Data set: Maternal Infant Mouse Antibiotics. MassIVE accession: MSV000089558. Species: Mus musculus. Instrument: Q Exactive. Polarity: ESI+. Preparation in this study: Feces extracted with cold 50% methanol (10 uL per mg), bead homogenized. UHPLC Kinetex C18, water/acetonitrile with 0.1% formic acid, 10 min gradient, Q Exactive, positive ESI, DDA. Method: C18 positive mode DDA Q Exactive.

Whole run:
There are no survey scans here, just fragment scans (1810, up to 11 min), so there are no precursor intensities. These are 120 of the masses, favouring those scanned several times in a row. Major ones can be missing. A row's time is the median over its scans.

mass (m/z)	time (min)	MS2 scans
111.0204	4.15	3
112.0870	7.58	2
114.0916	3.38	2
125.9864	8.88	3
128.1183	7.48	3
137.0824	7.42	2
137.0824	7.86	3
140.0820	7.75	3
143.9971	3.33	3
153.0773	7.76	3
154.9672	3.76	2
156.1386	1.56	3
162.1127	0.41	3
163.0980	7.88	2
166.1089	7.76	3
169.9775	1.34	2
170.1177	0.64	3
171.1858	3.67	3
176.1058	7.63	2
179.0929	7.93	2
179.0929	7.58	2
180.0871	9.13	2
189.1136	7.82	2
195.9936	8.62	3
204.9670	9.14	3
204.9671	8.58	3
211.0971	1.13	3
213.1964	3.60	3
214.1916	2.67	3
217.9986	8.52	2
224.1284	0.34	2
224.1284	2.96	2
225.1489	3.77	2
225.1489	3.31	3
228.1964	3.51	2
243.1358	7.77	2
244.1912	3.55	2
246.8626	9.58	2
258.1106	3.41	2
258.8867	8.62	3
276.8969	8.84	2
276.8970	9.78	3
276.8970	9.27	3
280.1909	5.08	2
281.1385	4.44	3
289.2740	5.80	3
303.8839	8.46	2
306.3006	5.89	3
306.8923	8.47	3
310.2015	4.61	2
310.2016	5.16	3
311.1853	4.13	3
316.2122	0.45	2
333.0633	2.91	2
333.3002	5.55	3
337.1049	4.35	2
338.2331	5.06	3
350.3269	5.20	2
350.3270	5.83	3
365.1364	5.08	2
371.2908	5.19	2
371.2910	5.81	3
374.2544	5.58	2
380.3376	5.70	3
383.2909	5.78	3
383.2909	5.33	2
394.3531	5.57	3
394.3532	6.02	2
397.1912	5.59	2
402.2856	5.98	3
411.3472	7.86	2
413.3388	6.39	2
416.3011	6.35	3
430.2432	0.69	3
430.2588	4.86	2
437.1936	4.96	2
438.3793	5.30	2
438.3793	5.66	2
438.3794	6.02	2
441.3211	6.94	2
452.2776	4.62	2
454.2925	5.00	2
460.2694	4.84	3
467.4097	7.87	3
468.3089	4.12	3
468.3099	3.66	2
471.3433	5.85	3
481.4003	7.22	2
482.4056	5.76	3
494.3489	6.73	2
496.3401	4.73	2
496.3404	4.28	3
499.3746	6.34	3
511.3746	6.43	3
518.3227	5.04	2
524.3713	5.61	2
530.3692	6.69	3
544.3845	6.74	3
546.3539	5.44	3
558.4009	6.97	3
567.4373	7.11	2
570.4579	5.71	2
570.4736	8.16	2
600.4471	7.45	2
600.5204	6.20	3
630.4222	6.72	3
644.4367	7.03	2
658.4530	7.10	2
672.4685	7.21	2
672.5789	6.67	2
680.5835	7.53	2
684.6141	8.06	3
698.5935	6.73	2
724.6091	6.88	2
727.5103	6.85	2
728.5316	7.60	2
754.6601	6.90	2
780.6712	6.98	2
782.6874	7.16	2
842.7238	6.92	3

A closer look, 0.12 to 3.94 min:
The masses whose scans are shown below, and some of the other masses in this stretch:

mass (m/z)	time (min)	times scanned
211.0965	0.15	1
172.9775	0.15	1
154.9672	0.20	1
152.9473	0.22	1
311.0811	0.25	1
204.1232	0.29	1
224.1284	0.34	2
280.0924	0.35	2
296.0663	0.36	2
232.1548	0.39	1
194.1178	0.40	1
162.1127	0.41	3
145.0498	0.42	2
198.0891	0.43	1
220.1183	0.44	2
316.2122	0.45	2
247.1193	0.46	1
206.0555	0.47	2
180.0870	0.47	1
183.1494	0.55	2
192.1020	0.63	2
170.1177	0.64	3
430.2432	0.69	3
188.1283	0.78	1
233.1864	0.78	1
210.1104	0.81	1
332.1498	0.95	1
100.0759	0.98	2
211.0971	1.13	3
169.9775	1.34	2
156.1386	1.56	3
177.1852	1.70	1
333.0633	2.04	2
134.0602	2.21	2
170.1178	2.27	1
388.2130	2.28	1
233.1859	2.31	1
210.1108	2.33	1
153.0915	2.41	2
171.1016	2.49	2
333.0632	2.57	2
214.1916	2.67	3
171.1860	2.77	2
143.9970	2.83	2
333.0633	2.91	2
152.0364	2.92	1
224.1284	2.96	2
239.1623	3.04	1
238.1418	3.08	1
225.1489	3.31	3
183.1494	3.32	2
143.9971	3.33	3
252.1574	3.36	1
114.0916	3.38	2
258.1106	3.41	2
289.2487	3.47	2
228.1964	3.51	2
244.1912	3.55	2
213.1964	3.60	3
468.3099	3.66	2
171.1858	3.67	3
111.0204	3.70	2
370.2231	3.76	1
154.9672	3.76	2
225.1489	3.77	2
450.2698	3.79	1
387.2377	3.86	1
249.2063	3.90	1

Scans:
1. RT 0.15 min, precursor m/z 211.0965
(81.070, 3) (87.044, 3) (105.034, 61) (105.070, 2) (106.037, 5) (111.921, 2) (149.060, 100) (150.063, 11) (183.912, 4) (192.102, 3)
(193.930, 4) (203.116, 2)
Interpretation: C11H15O4+; most likely C11H14O4 as [M+H]+. No structure assigned.
Chance of each structure for C11H14O4 [M+H]+: 2-(2-Hydroxyethoxy)ethyl benzoate, O=C(OCCOCCO)c1ccccc1 57%; not listed 43%
Fragment ions: 149.060 = C9H9O2+ (loss of C2H6O2); 105.034 = C7H5O+

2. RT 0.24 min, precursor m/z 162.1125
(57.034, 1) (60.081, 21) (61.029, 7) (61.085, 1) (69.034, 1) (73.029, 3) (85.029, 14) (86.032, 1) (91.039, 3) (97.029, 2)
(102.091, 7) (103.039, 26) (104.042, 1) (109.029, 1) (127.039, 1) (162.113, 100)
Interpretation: The ion is C7H16NO3+.
Fragment ions: 162.113 = C7H16NO3+ precursor; 103.039 = C4H7O3+ (loss of C3H9N); 102.091 = C5H12NO+ (loss of C2H4O2); 91.039 = C3H7O3+ (loss of C4H9N); 85.029 = C4H5O2+; 73.029 = C3H5O2+ (loss of C4H11NO); 69.034 = C4H5O+; 61.029 = C2H5O2+; 60.081 = C3H10N+; 57.034 = C3H5O+

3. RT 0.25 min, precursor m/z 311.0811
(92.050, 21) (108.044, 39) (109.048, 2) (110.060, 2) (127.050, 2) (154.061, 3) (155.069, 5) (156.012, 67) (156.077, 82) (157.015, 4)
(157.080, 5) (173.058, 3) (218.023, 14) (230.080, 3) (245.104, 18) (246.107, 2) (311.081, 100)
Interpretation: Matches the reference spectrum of Sulfadimethoxine. Formula C12H14N4O4S, ion [M+H]+, structure COc1cc(NS(=O)(=O)c2ccc(N)cc2)nc(OC)n1. The spectrum does not separate it from Sulfadoxine (COc1ncnc(NS(=O)(=O)c2ccc(N)cc2)c1OC).
Fragment ions: 311.081 = C12H15N4O4S+ precursor; 245.104 = C12H13N4O2+ (loss of H2O2S); 218.023 = C6H8N3O4S+ (loss of C6H7N); 156.077 = C6H10N3O2+; 156.012 = C6H6NO2S+; 154.061 = C6H8N3O2+; 127.050 = C5H7N2O2+; 110.060 = C6H8NO+; 108.044 = C6H6NO+; 92.050 = C6H6N+

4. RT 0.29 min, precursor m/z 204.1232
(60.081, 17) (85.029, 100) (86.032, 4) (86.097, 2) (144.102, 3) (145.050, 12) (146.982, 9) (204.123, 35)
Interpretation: C9H18NO4, seen as [M]+. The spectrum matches Acetylcarnitine, CC(=O)OC(CC(=O)O)C[N+](C)(C)C (MSI level 2).
Fragment ions: 204.123 = C9H18NO4+ precursor; 145.050 = C6H9O4+ (loss of C3H9N); 144.102 = C7H14NO2+ (loss of C2H4O2); 85.029 = C4H5O2+ acylcarnitine marker; 60.081 = C3H10N+ protonated trimethylamine

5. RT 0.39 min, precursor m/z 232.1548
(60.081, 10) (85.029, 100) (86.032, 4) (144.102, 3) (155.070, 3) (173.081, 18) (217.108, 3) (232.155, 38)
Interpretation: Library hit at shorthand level: CAR 4:0 | C11H21NO4 | [M+H]+.
Fragment ions: 232.155 = C11H22NO4+ precursor; 173.081 = C8H13O4+ (loss of C3H9N); 144.102 = C7H14NO2+ (loss of C4H8O2); 85.029 = C4H5O2+; 60.081 = C3H10N+

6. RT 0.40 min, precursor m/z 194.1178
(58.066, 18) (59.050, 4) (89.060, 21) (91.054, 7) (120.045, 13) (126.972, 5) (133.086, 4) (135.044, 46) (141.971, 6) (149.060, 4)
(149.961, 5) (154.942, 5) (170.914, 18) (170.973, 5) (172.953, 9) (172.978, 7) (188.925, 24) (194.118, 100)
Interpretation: C11H16NO2+; most likely C11H15NO2 as [M+H]+. No structure assigned.
Chance of each structure for C11H15NO2 [M+H]+: 1,3-Benzodioxolylbutanamine, CCC(N)Cc1ccc2c(c1)OCO2 12%; CNC(C)Cc1cccc(C(=O)O)c1 (in silico) 4%; not listed 84%
Fragment ions: 194.118 = C11H16NO2+ precursor; 149.060 = C9H9O2+ (loss of C2H7N); 135.044 = C8H7O2+ (loss of C3H9N); 120.045 = C7H6NO+ (loss of C4H10O); 91.054 = C7H7+; 59.050 = C3H7O+; 58.066 = C3H8N+

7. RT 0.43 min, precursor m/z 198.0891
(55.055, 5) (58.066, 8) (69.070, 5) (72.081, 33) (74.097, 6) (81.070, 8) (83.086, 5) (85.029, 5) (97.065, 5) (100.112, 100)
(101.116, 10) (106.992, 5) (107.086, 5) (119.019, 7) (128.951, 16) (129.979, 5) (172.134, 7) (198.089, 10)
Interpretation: Ion formula probably C8H17KNO2+. Another ion of the same compound would help confirm this.
Fragment ions: 198.089 = C8H17KNO2+ precursor; 107.086 = C8H11+; 100.112 = C6H14N+ (loss of C2H3KO2); 97.065 = C6H9O+; 85.029 = C4H5O2+; 83.086 = C6H11+; 81.070 = C6H9+; 74.097 = C4H12N+; 72.081 = C4H10N+; 69.070 = C5H9+; 58.066 = C3H8N+; 55.055 = C4H7+

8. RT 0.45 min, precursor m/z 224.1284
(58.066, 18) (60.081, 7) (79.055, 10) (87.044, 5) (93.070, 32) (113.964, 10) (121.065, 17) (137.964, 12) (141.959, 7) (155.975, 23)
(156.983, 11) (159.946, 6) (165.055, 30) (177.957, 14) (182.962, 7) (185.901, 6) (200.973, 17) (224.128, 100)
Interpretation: The ion is C12H18NO3+.
Fragment ions: 224.128 = C12H18NO3+ precursor; 165.055 = C9H9O3+ (loss of C3H9N); 121.065 = C8H9O+; 93.070 = C7H9+; 87.044 = C4H7O2+; 79.055 = C6H7+; 60.081 = C3H10N+; 58.066 = C3H8N+

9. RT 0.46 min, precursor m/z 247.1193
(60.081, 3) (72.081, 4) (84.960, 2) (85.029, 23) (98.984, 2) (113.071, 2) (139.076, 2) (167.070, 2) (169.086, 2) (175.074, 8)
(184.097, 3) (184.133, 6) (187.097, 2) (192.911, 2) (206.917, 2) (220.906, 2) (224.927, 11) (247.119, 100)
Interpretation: By mass alone: 139.076 C8H11O2+, 113.071 C5H9N2O+, 85.029 C4H5O2+, 72.081 C4H10N+, 60.081 C3H10N+. Commonly read as 85.029 (the acylcarnitine marker), though other structures fit. No formula scored well. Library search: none.

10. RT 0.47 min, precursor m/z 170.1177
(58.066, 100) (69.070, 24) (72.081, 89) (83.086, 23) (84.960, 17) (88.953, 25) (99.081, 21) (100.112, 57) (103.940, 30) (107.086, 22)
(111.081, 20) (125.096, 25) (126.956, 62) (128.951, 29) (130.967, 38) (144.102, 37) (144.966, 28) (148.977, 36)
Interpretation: The ion is C9H16NO2+.
Fragment ions: 125.096 = C8H13O+ (loss of CH3NO); 111.081 = C7H11O+ (loss of C2H5NO); 107.086 = C8H11+ (loss of CH5NO2); 99.081 = C6H11O+ (loss of C3H5NO); 83.086 = C6H11+ (loss of C3H5NO2); 69.070 = C5H9+

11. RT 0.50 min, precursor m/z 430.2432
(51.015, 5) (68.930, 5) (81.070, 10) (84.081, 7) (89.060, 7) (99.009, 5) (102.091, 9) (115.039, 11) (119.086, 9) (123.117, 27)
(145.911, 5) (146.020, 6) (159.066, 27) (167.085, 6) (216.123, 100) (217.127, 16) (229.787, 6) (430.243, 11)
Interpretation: Tentatively COC(=O)CCC(=O)OCCN1C(C)(C)CC(OC(=O)CCC(=O)OC)CC1(C)C or a related isomer (C21H35NO8, [M+H]+).
Chance of each structure for C21H35NO8 [M+H]+: COC(=O)CCC(=O)OCCN1C(C)(C)CC(OC(=O)CCC(=O)OC)CC1(C)C 44%; not listed 56%
Fragment ions: 430.243 = C21H36NO8+ precursor; 216.123 = C10H18NO4+; 159.066 = C7H11O4+; 123.117 = C9H15+; 119.086 = C9H11+; 115.039 = C5H7O3+; 102.091 = C5H12NO+; 89.060 = C4H9O2+; 84.081 = C5H10N+; 81.070 = C6H9+

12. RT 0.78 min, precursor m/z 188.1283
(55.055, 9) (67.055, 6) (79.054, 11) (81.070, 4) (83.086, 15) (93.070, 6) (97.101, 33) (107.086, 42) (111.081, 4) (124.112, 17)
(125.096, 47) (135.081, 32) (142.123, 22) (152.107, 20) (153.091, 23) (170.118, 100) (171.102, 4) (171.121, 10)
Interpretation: Tentatively 9-amino-9-oxononanoic acid, NC(=O)CCCCCCCC(=O)O (C9H17NO3, [M+H]+).
Chance of each structure for C9H17NO3 [M+H]+: 9-amino-9-oxononanoic acid, NC(=O)CCCCCCCC(=O)O 52%; 8-amino-7-oxononanoic acid, CC(N)C(=O)CCCCCC(=O)O 7%; 8-amino-2-methyl-8-oxooctanoic acid, CC(CCCCCC(N)=O)C(=O)O 5%; not listed 36%
Fragment ions: 170.118 = C9H16NO2+ (loss of H2O); 153.091 = C9H13O2+ (loss of H2O + NH3); 152.107 = C9H14NO+ (loss of 2 H2O); 142.123 = C8H16NO+ (loss of CH2O2); 135.081 = C9H11O+ (loss of 2 H2O + NH3); 125.096 = C8H13O+ (loss of CH5NO2); 124.112 = C8H14N+ (loss of CH2O2 + H2O); 111.081 = C7H11O+ (loss of C2H7NO2); 107.086 = C8H11+; 97.101 = C7H13+ (loss of C2H5NO3); 93.070 = C7H9+; 83.086 = C6H11+; 79.054 = C6H7+; 67.055 = C5H7+; 55.055 = C4H7+

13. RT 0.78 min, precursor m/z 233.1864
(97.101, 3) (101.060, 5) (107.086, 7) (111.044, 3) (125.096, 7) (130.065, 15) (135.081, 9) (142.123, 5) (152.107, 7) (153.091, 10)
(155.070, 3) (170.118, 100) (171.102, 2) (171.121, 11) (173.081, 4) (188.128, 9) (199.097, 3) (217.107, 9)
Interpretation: C11H25N2O3+; most likely C11H21NO3 as [M+NH4]+. No structure assigned.
Chance of each structure for C11H21NO3 [M+NH4]+: ethyl 9-amino-9-oxononanoate, CCOC(=O)CCCCCCCC(N)=O 41%; CN(C)C(=O)CCCCCCCC(=O)O (in silico) 3%; not listed 56%
Fragment ions: 188.128 = C9H18NO3+ (loss of C2H7N); 170.118 = C9H16NO2+; 152.107 = C9H14NO+; 142.123 = C8H16NO+ (loss of C3H9NO2); 125.096 = C8H13O+; 107.086 = C8H11+; 101.060 = C5H9O2+

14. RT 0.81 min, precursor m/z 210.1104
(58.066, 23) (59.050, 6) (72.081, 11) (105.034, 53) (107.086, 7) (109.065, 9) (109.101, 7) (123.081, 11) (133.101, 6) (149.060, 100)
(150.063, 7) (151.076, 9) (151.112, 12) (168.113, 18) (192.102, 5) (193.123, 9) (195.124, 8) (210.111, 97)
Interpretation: Comes out with scan 12, and together they fit one molecule, C9H17NO3, as [M+H]+ there and [M+Na]+ here. The ion is then C9H17NNaO3+.

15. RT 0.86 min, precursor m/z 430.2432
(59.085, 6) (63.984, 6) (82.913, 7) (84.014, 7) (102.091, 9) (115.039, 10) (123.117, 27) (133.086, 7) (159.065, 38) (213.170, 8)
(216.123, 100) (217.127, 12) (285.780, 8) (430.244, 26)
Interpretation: Tentatively COC(=O)CCC(=O)OCCN1C(C)(C)CC(OC(=O)CCC(=O)OC)CC1(C)C or a related isomer (C21H35NO8, [M+H]+).
Chance of each structure for C21H35NO8 [M+H]+: COC(=O)CCC(=O)OCCN1C(C)(C)CC(OC(=O)CCC(=O)OC)CC1(C)C 44%; not listed 56%
Fragment ions: 430.244 = C21H36NO8+ precursor; 216.123 = C10H18NO4+; 159.065 = C7H11O4+; 133.086 = C6H13O3+; 123.117 = C9H15+; 115.039 = C5H7O3+; 102.091 = C5H12NO+; 59.085 = C4H11+

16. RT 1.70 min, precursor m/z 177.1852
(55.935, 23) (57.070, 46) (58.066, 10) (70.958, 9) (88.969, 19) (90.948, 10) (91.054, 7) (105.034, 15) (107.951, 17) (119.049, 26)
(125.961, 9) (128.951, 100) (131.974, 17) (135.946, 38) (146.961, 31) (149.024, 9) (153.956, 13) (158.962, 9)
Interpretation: Ion formula probably C10H25O2+. Some main peaks are unassigned, so the spectrum may be mixed.

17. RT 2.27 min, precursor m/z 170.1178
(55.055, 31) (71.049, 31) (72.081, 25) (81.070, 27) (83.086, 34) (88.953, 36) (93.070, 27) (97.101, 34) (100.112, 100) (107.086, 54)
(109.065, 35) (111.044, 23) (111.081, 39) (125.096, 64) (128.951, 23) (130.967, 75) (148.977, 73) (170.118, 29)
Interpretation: C9H16NO2+; most likely C9H15NO2 as [M+H]+. No structure assigned.
Fragment ions: 170.118 = C9H16NO2+ precursor; 125.096 = C8H13O+ (loss of CH3NO); 111.081 = C7H11O+ (loss of C2H5NO); 111.044 = C6H7O2+ (loss of C3H9N); 109.065 = C7H9O+ (loss of C2H7NO); 107.086 = C8H11+ (loss of CH5NO2); 100.112 = C6H14N+ (loss of C3H2O2); 97.101 = C7H13+ (loss of C2H3NO2); 93.070 = C7H9+ (loss of C2H7NO2); 83.086 = C6H11+ (loss of C3H5NO2); 81.070 = C6H9+ (loss of C3H7NO2); 72.081 = C4H10N+ (loss of C5H6O2); 71.049 = C4H7O+ (loss of C5H9NO); 55.055 = C4H7+

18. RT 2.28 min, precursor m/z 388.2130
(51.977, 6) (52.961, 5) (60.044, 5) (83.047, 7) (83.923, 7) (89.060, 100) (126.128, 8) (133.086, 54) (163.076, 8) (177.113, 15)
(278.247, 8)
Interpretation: Ion formula probably C22H30NO5+.
Fragment ions: 163.076 = C10H11O2+

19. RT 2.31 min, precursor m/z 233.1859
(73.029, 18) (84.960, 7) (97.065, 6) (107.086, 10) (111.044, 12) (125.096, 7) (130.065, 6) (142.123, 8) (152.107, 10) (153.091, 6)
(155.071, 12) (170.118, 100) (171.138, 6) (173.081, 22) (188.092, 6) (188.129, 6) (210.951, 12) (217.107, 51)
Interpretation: Ion formula probably C11H25N2O3+. The call may need more than this one scan.
Chance of each structure for C11H21NO3 [M+NH4]+: ethyl 9-amino-9-oxononanoate, CCOC(=O)CCCCCCCC(N)=O 15%; CN(C)C(=O)CCCCCCCC(=O)O (in silico) 3%; not listed 82%
Fragment ions: 188.129 = C9H18NO3+ (loss of C2H7N); 171.138 = C10H19O2+ (loss of CH6N2O); 170.118 = C9H16NO2+; 152.107 = C9H14NO+; 142.123 = C8H16NO+ (loss of C3H9NO2); 125.096 = C8H13O+; 111.044 = C6H7O2+; 107.086 = C8H11+; 97.065 = C6H9O+; 73.029 = C3H5O2+

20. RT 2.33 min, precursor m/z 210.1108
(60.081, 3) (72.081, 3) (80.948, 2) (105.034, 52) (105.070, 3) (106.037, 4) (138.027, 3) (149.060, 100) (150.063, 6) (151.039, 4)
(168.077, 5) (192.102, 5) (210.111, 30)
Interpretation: Ion formula probably C9H17NNaO3+. Another ion of the same compound would help confirm this. Some main peaks are unassigned, so the spectrum may be mixed.

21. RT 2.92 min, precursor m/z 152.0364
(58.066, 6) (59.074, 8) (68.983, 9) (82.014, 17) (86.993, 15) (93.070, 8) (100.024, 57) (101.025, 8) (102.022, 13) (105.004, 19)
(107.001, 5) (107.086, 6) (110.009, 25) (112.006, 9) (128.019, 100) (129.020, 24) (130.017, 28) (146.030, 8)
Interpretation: By mass alone: 58.066 C3H8N+. No formula scored well. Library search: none.

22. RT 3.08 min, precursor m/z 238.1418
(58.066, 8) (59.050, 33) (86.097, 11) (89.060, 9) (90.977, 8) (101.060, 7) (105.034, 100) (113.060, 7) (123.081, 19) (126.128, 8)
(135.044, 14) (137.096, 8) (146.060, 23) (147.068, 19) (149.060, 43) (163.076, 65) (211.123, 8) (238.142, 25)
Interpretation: The ion is C11H21NNaO3+. Another ion of the same compound would help confirm this.

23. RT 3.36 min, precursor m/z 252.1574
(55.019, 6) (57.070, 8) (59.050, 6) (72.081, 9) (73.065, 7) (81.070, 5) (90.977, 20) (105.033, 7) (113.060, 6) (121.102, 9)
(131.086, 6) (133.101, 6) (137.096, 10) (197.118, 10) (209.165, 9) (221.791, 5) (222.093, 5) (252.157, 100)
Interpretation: The ion is C12H23NNaO3+. Another ion of the same compound would help confirm this.
Fragment ions: 252.157 = C12H23NNaO3+ precursor; 197.118 = C11H17O3+; 137.096 = C9H13O+; 133.101 = C10H13+; 131.086 = C10H11+; 121.102 = C9H13+; 113.060 = C6H9O2+; 105.033 = C7H5O+; 81.070 = C6H9+; 73.065 = C4H9O+; 72.081 = C4H10N+; 59.050 = C3H7O+; 57.070 = C4H9+; 55.019 = C3H3O+

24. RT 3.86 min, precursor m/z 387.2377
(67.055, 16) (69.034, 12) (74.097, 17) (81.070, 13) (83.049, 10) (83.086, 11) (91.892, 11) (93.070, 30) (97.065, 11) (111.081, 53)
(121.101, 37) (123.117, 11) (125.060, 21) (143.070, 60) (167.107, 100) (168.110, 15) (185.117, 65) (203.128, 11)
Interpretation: [M+H]+ of C20H34O7, probably CC(O)CC1CCC(C(C)C(=O)OC(C)CC2CCC(C(C)C(=O)O)O2)O1.
Chance of each structure for C20H34O7 [M+H]+: CC(O)CC1CCC(C(C)C(=O)OC(C)CC2CCC(C(C)C(=O)O)O2)O1 74%; not listed 26%
Fragment ions: 203.128 = C10H19O4+; 185.117 = C10H17O3+; 167.107 = C10H15O2+; 143.070 = C7H11O3+; 125.060 = C7H9O2+; 123.117 = C9H15+; 121.101 = C9H13+; 111.081 = C7H11O+; 97.065 = C6H9O+; 93.070 = C7H9+; 83.086 = C6H11+; 83.049 = C5H7O+; 81.070 = C6H9+; 69.034 = C4H5O+; 67.055 = C5H7+

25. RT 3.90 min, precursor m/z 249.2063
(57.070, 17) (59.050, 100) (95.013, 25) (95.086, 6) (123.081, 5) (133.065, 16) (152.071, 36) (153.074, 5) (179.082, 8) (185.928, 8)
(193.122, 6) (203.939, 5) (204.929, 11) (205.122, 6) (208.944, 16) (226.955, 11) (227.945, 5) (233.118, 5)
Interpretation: Tentatively Tripropylene glycol butyl ether, CCCCOC(CC)OC(C)COC(O)CC or a related isomer (C13H28O4, [M+H]+).
Chance of each structure for C13H28O4 [M+H]+: Tripropylene glycol butyl ether, CCCCOC(CC)OC(C)COC(O)CC 5%; Tri(propylene glycol) butyl ether, CCCCOCC(C)OCC(C)OCC(C)O 4%; 2-[2-[2-(2-methylpropoxy)propoxy]propoxy]propan-1-ol, CC(C)COC(C)COC(C)COC(C)CO 3%; not listed 88%
Fragment ions: 123.081 = C8H11O+; 95.086 = C7H11+; 59.050 = C3H7O+; 57.070 = C4H9+

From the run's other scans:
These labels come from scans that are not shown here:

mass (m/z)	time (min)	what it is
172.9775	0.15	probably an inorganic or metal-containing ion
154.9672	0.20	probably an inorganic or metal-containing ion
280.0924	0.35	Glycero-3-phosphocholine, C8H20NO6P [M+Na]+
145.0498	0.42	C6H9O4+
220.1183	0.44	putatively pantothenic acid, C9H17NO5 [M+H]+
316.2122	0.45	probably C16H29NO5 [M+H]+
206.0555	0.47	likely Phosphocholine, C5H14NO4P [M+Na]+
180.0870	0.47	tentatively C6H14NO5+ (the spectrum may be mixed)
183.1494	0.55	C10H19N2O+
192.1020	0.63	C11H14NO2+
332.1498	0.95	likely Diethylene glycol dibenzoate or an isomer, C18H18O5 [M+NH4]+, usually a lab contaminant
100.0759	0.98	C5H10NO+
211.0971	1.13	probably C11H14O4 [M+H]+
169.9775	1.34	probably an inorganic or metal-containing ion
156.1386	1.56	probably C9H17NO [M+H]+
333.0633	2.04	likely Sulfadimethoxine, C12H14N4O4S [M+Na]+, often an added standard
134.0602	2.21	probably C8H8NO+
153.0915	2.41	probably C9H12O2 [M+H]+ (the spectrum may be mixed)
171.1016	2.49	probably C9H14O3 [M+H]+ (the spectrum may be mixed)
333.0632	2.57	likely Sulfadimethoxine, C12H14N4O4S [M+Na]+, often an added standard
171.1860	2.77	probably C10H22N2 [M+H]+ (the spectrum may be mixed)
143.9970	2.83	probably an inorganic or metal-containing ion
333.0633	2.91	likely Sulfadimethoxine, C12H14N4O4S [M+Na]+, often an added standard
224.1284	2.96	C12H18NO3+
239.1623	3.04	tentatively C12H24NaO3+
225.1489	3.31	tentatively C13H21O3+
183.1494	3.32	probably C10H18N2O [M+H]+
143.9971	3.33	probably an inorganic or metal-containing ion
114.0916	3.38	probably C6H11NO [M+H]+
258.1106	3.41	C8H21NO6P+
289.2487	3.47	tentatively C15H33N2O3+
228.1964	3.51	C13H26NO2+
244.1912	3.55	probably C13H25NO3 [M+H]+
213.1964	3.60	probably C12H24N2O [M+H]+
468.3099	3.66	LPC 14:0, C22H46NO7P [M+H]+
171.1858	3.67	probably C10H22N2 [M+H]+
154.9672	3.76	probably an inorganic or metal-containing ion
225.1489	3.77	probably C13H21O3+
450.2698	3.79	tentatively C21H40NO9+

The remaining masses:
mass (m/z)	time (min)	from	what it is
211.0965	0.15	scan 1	probably C11H14O4 [M+H]+
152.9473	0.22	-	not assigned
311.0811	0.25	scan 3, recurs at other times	putatively Sulfadimethoxine or an isomer, C12H14N4O4S [M+H]+, often an added standard (perhaps background, or a peak's tail)
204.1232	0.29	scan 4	putatively Acetylcarnitine, C9H18NO4 [M]+
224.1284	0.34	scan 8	C12H18NO3+
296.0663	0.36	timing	probably [M+K]+ of the molecule that gives 280.0924 (Glycero-3-phosphocholine)
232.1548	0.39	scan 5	putatively CAR 4:0, C11H21NO4 [M+H]+
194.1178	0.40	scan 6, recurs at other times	probably C11H15NO2 [M+H]+ (perhaps background, or a peak's tail)
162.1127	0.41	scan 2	C7H16NO3+
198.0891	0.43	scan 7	tentatively C8H17KNO2+
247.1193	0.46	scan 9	not assigned
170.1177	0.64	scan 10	C9H16NO2+
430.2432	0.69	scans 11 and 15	tentatively COC(=O)CCC(=O)OCCN1C(C)(C)CC(OC(=O)CCC(=O)OC)CC1(C)C or an isomer, C21H35NO8 [M+H]+, usually a lab contaminant
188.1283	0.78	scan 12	tentatively 9-amino-9-oxononanoic acid, C9H17NO3 [M+H]+
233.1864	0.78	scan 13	probably C11H21NO3 [M+NH4]+
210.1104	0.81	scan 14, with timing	probably [M+Na]+ of the molecule that gives 188.1283 (tentatively 9-amino-9-oxononanoic acid)
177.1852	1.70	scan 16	tentatively C10H25O2+ (the spectrum may be mixed)
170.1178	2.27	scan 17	probably C9H15NO2 [M+H]+
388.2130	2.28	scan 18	tentatively C22H30NO5+
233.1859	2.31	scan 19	tentatively C11H25N2O3+
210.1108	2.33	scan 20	tentatively C9H17NNaO3+ (the spectrum may be mixed)
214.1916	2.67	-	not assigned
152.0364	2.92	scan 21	not assigned
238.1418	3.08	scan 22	probably C11H21NNaO3+
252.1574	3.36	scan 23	probably C12H23NNaO3+
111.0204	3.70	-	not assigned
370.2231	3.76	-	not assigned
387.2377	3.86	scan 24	likely CC(O)CC1CCC(C(C)C(=O)OC(C)CC2CCC(C(C)C(=O)O)O2)O1, C20H34O7 [M+H]+
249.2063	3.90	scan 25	tentatively Tripropylene glycol butyl ether or an isomer, C13H28O4 [M+H]+, usually a lab contaminant

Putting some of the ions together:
- At 0.35 min, 2 masses probably come from one molecule, Glycero-3-phosphocholine (C8H20NO6P): 280.0924 [M+Na]+ and 296.0663 [M+K]+.
- At 0.78 min, 2 masses probably come from one molecule, tentatively 9-amino-9-oxononanoic acid (C9H17NO3): 188.1283 [M+H]+ and 210.1104 [M+Na]+.